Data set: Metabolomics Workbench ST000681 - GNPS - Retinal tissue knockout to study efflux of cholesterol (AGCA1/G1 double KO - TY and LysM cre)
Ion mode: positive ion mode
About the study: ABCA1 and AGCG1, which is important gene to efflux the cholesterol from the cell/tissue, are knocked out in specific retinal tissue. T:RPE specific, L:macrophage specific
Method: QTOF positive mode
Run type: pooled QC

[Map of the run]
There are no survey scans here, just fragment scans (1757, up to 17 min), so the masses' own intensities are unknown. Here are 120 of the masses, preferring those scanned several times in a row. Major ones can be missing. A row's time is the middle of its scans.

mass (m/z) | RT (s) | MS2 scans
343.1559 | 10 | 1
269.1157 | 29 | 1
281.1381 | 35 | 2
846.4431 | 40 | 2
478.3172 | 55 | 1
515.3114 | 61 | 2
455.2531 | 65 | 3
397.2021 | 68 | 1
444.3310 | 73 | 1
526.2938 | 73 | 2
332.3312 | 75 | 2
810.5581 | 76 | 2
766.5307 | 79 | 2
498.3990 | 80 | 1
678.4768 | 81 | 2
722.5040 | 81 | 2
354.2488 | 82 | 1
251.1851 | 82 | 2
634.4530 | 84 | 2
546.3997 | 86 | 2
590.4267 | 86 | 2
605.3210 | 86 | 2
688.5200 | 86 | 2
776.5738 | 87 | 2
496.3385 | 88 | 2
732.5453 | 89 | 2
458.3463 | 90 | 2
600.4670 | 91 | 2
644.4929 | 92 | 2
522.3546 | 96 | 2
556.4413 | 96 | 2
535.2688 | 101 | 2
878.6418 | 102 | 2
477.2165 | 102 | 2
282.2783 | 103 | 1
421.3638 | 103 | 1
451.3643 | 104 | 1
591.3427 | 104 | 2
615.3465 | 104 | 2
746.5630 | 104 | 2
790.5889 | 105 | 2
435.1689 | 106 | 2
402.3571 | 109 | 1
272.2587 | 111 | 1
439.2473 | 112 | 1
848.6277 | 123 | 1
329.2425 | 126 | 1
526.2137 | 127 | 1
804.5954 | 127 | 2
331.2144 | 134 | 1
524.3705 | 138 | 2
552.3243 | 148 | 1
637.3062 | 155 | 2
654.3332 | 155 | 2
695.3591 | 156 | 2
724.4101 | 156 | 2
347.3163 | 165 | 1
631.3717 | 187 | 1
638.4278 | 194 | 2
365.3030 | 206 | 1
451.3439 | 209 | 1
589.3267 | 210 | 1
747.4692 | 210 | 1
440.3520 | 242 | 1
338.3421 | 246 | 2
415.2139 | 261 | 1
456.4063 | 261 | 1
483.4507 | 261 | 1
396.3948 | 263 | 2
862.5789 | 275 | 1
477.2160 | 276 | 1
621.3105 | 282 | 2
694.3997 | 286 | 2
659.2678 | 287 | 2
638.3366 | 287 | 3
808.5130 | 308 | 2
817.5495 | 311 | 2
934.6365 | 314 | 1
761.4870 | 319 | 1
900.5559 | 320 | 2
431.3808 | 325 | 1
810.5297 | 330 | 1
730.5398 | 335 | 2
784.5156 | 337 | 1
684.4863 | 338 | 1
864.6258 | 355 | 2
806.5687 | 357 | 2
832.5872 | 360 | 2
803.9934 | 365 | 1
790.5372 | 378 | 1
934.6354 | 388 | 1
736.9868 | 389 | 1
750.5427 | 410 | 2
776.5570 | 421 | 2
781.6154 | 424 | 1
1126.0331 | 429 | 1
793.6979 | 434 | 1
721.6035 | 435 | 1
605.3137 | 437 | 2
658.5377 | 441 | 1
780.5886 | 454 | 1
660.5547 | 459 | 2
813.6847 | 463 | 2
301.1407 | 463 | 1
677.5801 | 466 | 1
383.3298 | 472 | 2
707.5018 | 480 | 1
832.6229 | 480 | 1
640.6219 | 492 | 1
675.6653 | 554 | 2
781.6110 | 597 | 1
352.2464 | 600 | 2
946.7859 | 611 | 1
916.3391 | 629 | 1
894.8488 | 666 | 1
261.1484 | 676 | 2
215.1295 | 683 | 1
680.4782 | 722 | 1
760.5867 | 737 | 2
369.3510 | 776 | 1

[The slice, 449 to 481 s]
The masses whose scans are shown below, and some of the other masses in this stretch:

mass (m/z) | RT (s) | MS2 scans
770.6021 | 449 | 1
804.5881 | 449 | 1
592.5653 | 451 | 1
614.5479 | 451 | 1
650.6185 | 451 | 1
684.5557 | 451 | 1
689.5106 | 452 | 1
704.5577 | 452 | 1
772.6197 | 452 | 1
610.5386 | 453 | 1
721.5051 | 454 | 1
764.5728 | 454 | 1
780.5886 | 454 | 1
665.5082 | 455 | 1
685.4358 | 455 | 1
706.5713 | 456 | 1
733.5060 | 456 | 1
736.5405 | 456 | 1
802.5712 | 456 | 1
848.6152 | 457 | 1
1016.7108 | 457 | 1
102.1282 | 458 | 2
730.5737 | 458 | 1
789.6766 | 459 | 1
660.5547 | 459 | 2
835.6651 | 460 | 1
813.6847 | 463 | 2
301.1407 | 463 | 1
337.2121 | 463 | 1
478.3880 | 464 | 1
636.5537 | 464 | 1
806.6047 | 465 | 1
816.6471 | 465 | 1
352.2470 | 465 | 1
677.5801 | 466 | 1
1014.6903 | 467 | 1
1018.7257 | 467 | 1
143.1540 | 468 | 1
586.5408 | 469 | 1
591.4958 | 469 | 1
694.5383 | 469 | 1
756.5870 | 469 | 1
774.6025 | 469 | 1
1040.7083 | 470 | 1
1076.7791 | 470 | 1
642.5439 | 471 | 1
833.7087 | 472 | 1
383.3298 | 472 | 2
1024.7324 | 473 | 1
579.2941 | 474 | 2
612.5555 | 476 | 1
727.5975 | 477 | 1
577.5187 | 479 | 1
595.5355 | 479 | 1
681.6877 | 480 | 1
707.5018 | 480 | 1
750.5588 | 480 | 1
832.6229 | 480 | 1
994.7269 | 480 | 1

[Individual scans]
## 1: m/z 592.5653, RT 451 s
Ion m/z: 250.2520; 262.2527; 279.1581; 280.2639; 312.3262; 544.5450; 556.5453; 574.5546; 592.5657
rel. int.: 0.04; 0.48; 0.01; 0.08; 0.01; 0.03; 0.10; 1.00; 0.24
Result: Ion formula C38H74NO3+; adduct and structure open.
Fragment ions:
592.5657 C38H74NO3+ precursor
574.5546 C38H72NO2+ (loss of H2O)
556.5453 C38H70NO+ (loss of 2 H2O)
280.2639 C18H34NO+
262.2527 C18H32N+
250.2520 C17H32N+

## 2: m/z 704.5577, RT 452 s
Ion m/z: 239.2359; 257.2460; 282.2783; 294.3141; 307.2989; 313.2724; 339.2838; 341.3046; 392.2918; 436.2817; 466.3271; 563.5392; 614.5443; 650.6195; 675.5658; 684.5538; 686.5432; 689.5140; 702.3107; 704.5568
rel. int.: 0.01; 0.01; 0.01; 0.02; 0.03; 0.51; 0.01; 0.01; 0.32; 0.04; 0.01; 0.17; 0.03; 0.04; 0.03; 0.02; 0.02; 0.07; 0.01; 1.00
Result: Ion formula C39H79NO7P+; adduct and structure open.
Fragment ions:
704.5568 C39H79NO7P+ precursor
686.5432 C39H77NO6P+ (loss of H2O)
563.5392 C37H71O3+
436.2817 C21H43NO6P+
392.2918 C20H43NO4P+
313.2724 C19H37O3+
307.2989 C21H39O+

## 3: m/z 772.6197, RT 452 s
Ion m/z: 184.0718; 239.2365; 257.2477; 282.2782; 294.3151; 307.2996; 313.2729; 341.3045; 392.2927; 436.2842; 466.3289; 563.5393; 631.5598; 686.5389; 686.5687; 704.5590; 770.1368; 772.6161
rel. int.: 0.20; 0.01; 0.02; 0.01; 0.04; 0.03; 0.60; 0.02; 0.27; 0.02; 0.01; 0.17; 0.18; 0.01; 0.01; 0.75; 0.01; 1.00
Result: [M+H]+ of PC O-36:2, C44H86NO7P.
Fragment ions:
772.6161 C44H87NO7P+ precursor
704.5590 C39H79NO7P+ (loss of C5H8)
563.5393 C37H71O3+
313.2729 C19H37O3+
307.2996 C21H39O+
294.3151 C20H40N+

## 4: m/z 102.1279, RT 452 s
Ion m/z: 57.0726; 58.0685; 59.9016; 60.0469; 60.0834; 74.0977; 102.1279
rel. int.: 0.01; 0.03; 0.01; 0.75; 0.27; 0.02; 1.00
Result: Tentative composition C6H16N+. Much of the strong signal is not assigned to this ion.

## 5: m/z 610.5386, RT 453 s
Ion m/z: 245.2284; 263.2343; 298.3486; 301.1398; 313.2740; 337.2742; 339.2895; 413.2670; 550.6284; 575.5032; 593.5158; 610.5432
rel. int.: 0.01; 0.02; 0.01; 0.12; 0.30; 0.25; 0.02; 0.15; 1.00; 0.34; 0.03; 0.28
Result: Level 3: DG 16:0_18:2 | C37H68O5 | [M+NH4]+.
Fragment ions:
610.5432 C37H72NO5+ precursor
575.5032 C37H67O4+ (loss of H2O + NH3)
337.2742 C21H37O3+
313.2740 C19H37O3+

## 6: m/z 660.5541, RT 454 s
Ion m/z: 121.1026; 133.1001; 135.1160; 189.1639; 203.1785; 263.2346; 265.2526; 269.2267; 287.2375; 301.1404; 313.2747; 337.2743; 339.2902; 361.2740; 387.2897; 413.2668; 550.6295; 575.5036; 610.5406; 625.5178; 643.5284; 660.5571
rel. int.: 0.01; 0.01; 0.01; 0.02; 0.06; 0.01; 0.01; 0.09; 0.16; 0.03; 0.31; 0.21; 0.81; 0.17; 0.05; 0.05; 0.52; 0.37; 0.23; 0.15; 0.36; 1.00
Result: Ion formula C41H74NO5+; adduct and structure open. Class: Glycerolipids.
Fragment ions:
660.5571 C41H74NO5+ precursor
643.5284 C41H71O5+ (loss of NH3)
625.5178 C41H69O4+ (loss of H2O + NH3)
610.5406 C37H72NO5+ (loss of C4H2)
575.5036 C37H67O4+ (loss of C4H7NO)
387.2897 C25H39O3+
361.2740 C23H37O3+
339.2902 C21H39O3+
337.2743 C21H37O3+
313.2747 C19H37O3+
287.2375 C20H31O+
269.2267 C20H29+
203.1785 C15H23+

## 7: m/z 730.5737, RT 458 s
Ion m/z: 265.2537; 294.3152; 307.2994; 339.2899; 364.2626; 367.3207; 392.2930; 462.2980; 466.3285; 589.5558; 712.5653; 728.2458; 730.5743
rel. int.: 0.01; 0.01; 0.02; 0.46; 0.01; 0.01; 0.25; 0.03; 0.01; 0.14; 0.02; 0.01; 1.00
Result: Tentatively the lipid PE O-36:2 (C41H80NO7P, [M+H]+).
Fragment ions:
730.5743 C41H81NO7P+ precursor
589.5558 C39H73O3+
462.2980 C23H45NO6P+
339.2899 C21H39O3+
307.2994 C21H39O+

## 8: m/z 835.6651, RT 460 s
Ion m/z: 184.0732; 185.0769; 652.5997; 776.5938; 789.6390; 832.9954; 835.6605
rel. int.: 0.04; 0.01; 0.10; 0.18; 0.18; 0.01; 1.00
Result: [M+Na]+ of SM 42:2;O2, C47H93N2O6P.
Fragment ions:
835.6605 C47H93N2NaO6P+ precursor
776.5938 C44H84NNaO6P+ (loss of C3H9N)

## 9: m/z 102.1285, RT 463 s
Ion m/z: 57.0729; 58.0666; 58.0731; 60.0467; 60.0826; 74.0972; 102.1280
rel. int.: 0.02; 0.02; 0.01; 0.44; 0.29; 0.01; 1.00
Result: Tentative composition C6H16N+.

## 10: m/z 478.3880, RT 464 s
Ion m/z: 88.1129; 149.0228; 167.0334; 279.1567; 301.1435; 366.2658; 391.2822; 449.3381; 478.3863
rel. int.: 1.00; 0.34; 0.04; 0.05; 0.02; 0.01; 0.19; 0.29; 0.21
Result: Tentative composition C29H52NO4+.
Fragment ions:
478.3863 C29H52NO4+ precursor
391.2822 C24H39O4+ (loss of C5H13N)
149.0228 C8H5O3+
88.1129 C5H14N+

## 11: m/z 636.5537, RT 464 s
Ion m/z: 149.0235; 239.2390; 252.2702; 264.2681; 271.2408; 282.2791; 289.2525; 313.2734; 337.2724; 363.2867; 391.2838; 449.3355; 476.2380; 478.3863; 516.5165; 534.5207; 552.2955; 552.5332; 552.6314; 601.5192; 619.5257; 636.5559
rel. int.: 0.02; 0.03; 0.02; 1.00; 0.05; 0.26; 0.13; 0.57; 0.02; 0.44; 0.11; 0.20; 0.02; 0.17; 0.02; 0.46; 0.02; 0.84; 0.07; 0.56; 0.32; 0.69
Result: Ion formula C39H74NO5+; adduct and structure open. Class: Glycerolipids.
Fragment ions:
636.5559 C39H74NO5+ precursor
619.5257 C39H71O5+ (loss of NH3)
601.5192 C39H69O4+ (loss of H2O + NH3)
552.5332 C35H70NO3+ (loss of C4H4O2)
534.5207 C35H68NO2+
478.3863 C29H52NO4+
363.2867 C23H39O3+
313.2734 C19H37O3+
289.2525 C20H33O+
282.2791 C18H36NO+
271.2408 C20H31+
264.2681 C18H34N+

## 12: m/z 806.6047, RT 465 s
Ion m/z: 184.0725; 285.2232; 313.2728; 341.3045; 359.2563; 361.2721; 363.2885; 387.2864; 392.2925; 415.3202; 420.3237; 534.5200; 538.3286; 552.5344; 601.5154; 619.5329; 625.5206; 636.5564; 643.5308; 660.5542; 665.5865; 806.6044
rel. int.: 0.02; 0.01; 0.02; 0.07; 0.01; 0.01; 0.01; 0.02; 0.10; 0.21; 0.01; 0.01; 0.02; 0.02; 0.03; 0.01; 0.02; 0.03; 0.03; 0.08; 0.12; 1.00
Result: Ion formula C47H85NO7P+; adduct and structure open. Class: Glycerophospholipids.
Fragment ions:
806.6044 C47H85NO7P+ precursor
665.5865 C45H77O3+
625.5206 C41H69O4+
601.5154 C39H69O4+
552.5344 C35H70NO3+
538.3286 C29H49NO6P+
415.3202 C27H43O3+
363.2885 C23H39O3+
361.2721 C23H37O3+
359.2563 C23H35O3+
341.3045 C21H41O3+
313.2728 C19H37O3+
184.0725 C5H15NO4P+

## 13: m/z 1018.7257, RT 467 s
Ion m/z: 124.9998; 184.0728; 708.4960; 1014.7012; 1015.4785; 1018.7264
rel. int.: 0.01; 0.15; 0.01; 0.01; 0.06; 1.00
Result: Likely the lipid PC 54:12 (C62H100NO8P, [M+H]+). A better scan would help confirm this.
Fragment ions:
1018.7264 C62H101NO8P+ precursor
184.0728 C5H15NO4P+
124.9998 C2H6O4P+

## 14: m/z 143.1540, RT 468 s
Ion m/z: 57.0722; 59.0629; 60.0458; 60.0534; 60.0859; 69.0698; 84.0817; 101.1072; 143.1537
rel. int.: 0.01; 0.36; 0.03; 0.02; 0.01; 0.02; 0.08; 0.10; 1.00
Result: C8H19N2+; most likely C8H18N2 as [M+H]+. No structure assigned.

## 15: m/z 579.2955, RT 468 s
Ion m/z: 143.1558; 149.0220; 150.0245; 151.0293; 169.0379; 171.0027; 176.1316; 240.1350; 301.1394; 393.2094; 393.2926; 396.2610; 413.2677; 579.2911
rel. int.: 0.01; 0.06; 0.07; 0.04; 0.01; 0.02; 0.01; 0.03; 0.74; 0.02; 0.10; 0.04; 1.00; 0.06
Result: Tentative composition C32H44NaO8+. Class: Benzene and substituted derivatives.
Fragment ions:
579.2911 C32H44NaO8+ precursor
301.1394 C16H22NaO4+

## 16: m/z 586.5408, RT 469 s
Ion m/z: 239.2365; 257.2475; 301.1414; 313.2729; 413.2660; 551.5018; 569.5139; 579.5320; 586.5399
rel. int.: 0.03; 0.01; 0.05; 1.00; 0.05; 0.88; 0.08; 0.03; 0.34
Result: Lipid: DG 16:0_16:0 (C35H68O5, [M+NH4]+).
Fragment ions:
586.5399 C35H72NO5+ precursor
569.5139 C35H69O5+ (loss of NH3)
551.5018 C35H67O4+ (loss of H2O + NH3)
313.2729 C19H37O3+

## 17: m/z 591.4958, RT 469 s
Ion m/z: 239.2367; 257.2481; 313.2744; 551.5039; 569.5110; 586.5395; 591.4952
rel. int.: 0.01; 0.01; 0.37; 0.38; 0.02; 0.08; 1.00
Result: Comes out with scan 16, and the two masses fit one molecule, C35H68O5, as [M+NH4]+ there and [M+Na]+ here. That would make the ion C35H68NaO5+.
Fragment ions:
591.4952 C35H68NaO5+ precursor
313.2744 C19H37O3+

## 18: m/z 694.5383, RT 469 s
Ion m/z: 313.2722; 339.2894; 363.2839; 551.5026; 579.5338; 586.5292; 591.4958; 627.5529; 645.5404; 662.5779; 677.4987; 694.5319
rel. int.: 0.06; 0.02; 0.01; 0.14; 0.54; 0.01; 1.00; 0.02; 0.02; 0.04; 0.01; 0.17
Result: C37H77NO8P+; most likely C37H73O8P as [M+NH4]+. No structure assigned. Class: Glycerophospholipids.
Fragment ions:
694.5319 C37H77NO8P+ precursor
591.4958 C37H67O5+
551.5026 C35H67O4+
313.2722 C19H37O3+

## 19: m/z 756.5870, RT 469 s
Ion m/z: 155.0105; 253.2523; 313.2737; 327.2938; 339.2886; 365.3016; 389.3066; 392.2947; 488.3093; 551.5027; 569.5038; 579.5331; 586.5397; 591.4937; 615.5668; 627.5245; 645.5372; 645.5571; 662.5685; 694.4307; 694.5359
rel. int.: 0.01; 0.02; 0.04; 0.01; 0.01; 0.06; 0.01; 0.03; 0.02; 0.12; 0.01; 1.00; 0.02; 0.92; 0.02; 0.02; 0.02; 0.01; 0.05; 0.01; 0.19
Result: Tentative composition C43H83NO7P+. A better scan would help confirm this.
Fragment ions:
579.5331 C37H71O4+
551.5027 C35H67O4+

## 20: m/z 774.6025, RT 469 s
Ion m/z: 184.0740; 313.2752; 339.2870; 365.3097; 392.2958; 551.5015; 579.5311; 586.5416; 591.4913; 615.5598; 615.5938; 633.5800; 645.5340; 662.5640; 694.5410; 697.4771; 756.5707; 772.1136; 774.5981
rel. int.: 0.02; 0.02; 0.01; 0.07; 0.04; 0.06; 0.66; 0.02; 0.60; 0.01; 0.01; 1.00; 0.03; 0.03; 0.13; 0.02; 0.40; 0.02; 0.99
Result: PE 38:1, C43H84NO8P, [M+H]+; phosphatidylethanolamine by its class-specific fragments.
Fragment ions:
774.5981 C43H85NO8P+ precursor
694.5410 C37H77NO8P+ (loss of C6H8)
633.5800 C41H77O4+
579.5311 C37H71O4+
551.5015 C35H67O4+

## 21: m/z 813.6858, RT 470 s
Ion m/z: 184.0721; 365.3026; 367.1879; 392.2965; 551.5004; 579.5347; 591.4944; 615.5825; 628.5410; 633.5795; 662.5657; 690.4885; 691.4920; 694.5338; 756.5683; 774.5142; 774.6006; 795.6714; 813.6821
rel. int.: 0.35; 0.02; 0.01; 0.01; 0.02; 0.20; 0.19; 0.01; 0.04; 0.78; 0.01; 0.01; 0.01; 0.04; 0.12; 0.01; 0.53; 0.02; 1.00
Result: Elutes with scan 8, and the two masses fit one molecule, C47H93N2O6P, as [M+Na]+ there and [M+H]+ here. The ion is then C47H94N2O6P+.

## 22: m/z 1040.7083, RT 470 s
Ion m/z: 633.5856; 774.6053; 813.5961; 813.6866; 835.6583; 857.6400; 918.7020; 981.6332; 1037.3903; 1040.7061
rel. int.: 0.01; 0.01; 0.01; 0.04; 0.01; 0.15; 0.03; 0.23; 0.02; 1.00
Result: Elutes with scan 13, and the two masses fit one molecule, C62H100NO8P, as [M+H]+ there and [M+Na]+ here. Likely the lipid PC 54:12 (C62H100NO8P, [M+Na]+).
Fragment ions:
1040.7061 C62H100NNaO8P+ precursor
981.6332 C59H91NaO8P+ (loss of C3H9N)

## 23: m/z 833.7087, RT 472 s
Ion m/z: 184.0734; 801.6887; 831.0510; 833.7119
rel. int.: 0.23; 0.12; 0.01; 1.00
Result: Tentative composition C47H98N2O7P+.
Fragment ions:
833.7119 C47H98N2O7P+ precursor
801.6887 C46H94N2O6P+ (loss of CH4O)
184.0734 C5H15NO4P+

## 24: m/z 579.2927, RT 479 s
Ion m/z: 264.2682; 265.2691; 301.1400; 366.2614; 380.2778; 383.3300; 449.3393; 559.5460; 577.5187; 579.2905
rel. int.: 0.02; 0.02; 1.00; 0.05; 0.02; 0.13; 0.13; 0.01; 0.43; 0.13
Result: Tentative composition C32H44NaO8+.
Fragment ions:
579.2905 C32H44NaO8+ precursor
301.1400 C16H22NaO4+

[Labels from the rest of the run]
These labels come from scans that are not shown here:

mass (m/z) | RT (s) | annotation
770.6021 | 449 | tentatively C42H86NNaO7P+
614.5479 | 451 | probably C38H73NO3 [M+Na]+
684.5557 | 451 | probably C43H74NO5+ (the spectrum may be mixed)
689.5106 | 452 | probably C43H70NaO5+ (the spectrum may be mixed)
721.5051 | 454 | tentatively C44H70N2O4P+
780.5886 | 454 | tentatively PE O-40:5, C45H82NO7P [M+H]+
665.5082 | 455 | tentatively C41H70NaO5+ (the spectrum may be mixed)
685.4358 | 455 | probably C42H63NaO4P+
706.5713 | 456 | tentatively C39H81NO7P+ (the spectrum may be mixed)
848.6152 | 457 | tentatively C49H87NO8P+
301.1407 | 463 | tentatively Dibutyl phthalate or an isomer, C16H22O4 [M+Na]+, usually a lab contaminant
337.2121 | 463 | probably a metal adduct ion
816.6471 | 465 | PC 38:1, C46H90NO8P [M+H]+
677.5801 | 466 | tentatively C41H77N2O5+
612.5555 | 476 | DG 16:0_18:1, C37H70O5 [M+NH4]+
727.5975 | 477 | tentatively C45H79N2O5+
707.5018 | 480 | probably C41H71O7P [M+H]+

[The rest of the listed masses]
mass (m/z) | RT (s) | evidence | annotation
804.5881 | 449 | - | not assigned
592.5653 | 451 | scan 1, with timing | probably [M+H]+ of the molecule that gives 614.5479 (C38H73NO3)
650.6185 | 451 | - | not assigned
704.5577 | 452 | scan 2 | C39H79NO7P+
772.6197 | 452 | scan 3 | PC O-36:2, C44H86NO7P [M+H]+
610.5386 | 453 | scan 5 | DG 16:0_18:2, C37H68O5 [M+NH4]+
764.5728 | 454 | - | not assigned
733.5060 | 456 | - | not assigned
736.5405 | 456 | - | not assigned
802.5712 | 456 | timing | probably [M+Na]+ of the molecule that gives 780.5886 (tentatively PE O-40:5)
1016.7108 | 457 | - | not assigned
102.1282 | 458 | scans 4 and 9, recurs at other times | tentatively C6H16N+ (the spectrum may be mixed) (perhaps background, or a peak's tail)
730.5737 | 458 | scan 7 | tentatively PE O-36:2, C41H80NO7P [M+H]+
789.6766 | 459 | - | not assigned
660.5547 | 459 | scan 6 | C41H74NO5+
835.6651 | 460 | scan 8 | SM 42:2;O2, C47H93N2O6P [M+Na]+
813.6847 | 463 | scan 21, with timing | probably [M+H]+ of the molecule that gives 835.6651 (SM 42:2;O2)
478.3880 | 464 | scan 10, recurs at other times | tentatively C29H52NO4+ (perhaps background, or a peak's tail)
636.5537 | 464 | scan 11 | C39H74NO5+
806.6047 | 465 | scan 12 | C47H85NO7P+
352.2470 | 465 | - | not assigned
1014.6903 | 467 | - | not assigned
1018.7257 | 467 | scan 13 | likely PC 54:12, C62H100NO8P [M+H]+
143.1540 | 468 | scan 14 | probably C8H18N2 [M+H]+
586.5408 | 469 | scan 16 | DG 16:0_16:0, C35H68O5 [M+NH4]+
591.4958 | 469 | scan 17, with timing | probably [M+Na]+ of the molecule that gives 586.5408 (DG 16:0_16:0)
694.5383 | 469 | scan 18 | probably C37H73O8P [M+NH4]+
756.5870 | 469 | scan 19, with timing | probably [M+H-H2O]+ of the molecule that gives 774.6025 (PE 38:1)
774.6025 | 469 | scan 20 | PE 38:1, C43H84NO8P [M+H]+
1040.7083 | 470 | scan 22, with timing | probably [M+Na]+ of the molecule that gives 1018.7257 (likely PC 54:12)
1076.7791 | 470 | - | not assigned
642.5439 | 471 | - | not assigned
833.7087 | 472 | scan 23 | tentatively C47H98N2O7P+
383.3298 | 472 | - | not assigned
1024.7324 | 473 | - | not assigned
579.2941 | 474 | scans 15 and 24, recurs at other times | tentatively C32H44NaO8+ (perhaps background, or a peak's tail)
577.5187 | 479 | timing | probably [M+H-H2O]+ of the molecule that gives 612.5555 (DG 16:0_18:1)
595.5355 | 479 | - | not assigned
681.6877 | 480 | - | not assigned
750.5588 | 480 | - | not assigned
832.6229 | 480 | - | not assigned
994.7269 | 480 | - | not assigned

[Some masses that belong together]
- At 451 s, 2 masses probably come from one molecule, C38H73NO3: 614.5479 [M+Na]+ and 592.5653 [M+H]+.
- At 454 s, 2 masses probably come from one molecule, tentatively PE O-40:5 (C45H82NO7P): 780.5886 [M+H]+ and 802.5712 [M+Na]+.
- At 460 s, 2 masses probably come from one molecule, SM 42:2;O2 (C47H93N2O6P): 835.6651 [M+Na]+ and 813.6847 [M+H]+.
- At 467 s, 2 masses probably come from one molecule, likely PC 54:12 (C62H100NO8P): 1018.7257 [M+H]+ and 1040.7083 [M+Na]+.
- At 469 s, 2 masses probably come from one molecule, DG 16:0_16:0 (C35H68O5): 586.5408 [M+NH4]+ and 591.4958 [M+Na]+.
- At 469 s, 2 masses probably come from one molecule, PE 38:1 (C43H84NO8P): 774.6025 [M+H]+ and 756.5870 [M+H-H2O]+.
- At 476 s, 2 masses probably come from one molecule, DG 16:0_18:1 (C37H70O5): 612.5555 [M+NH4]+ and 577.5187 [M+H-H2O]+.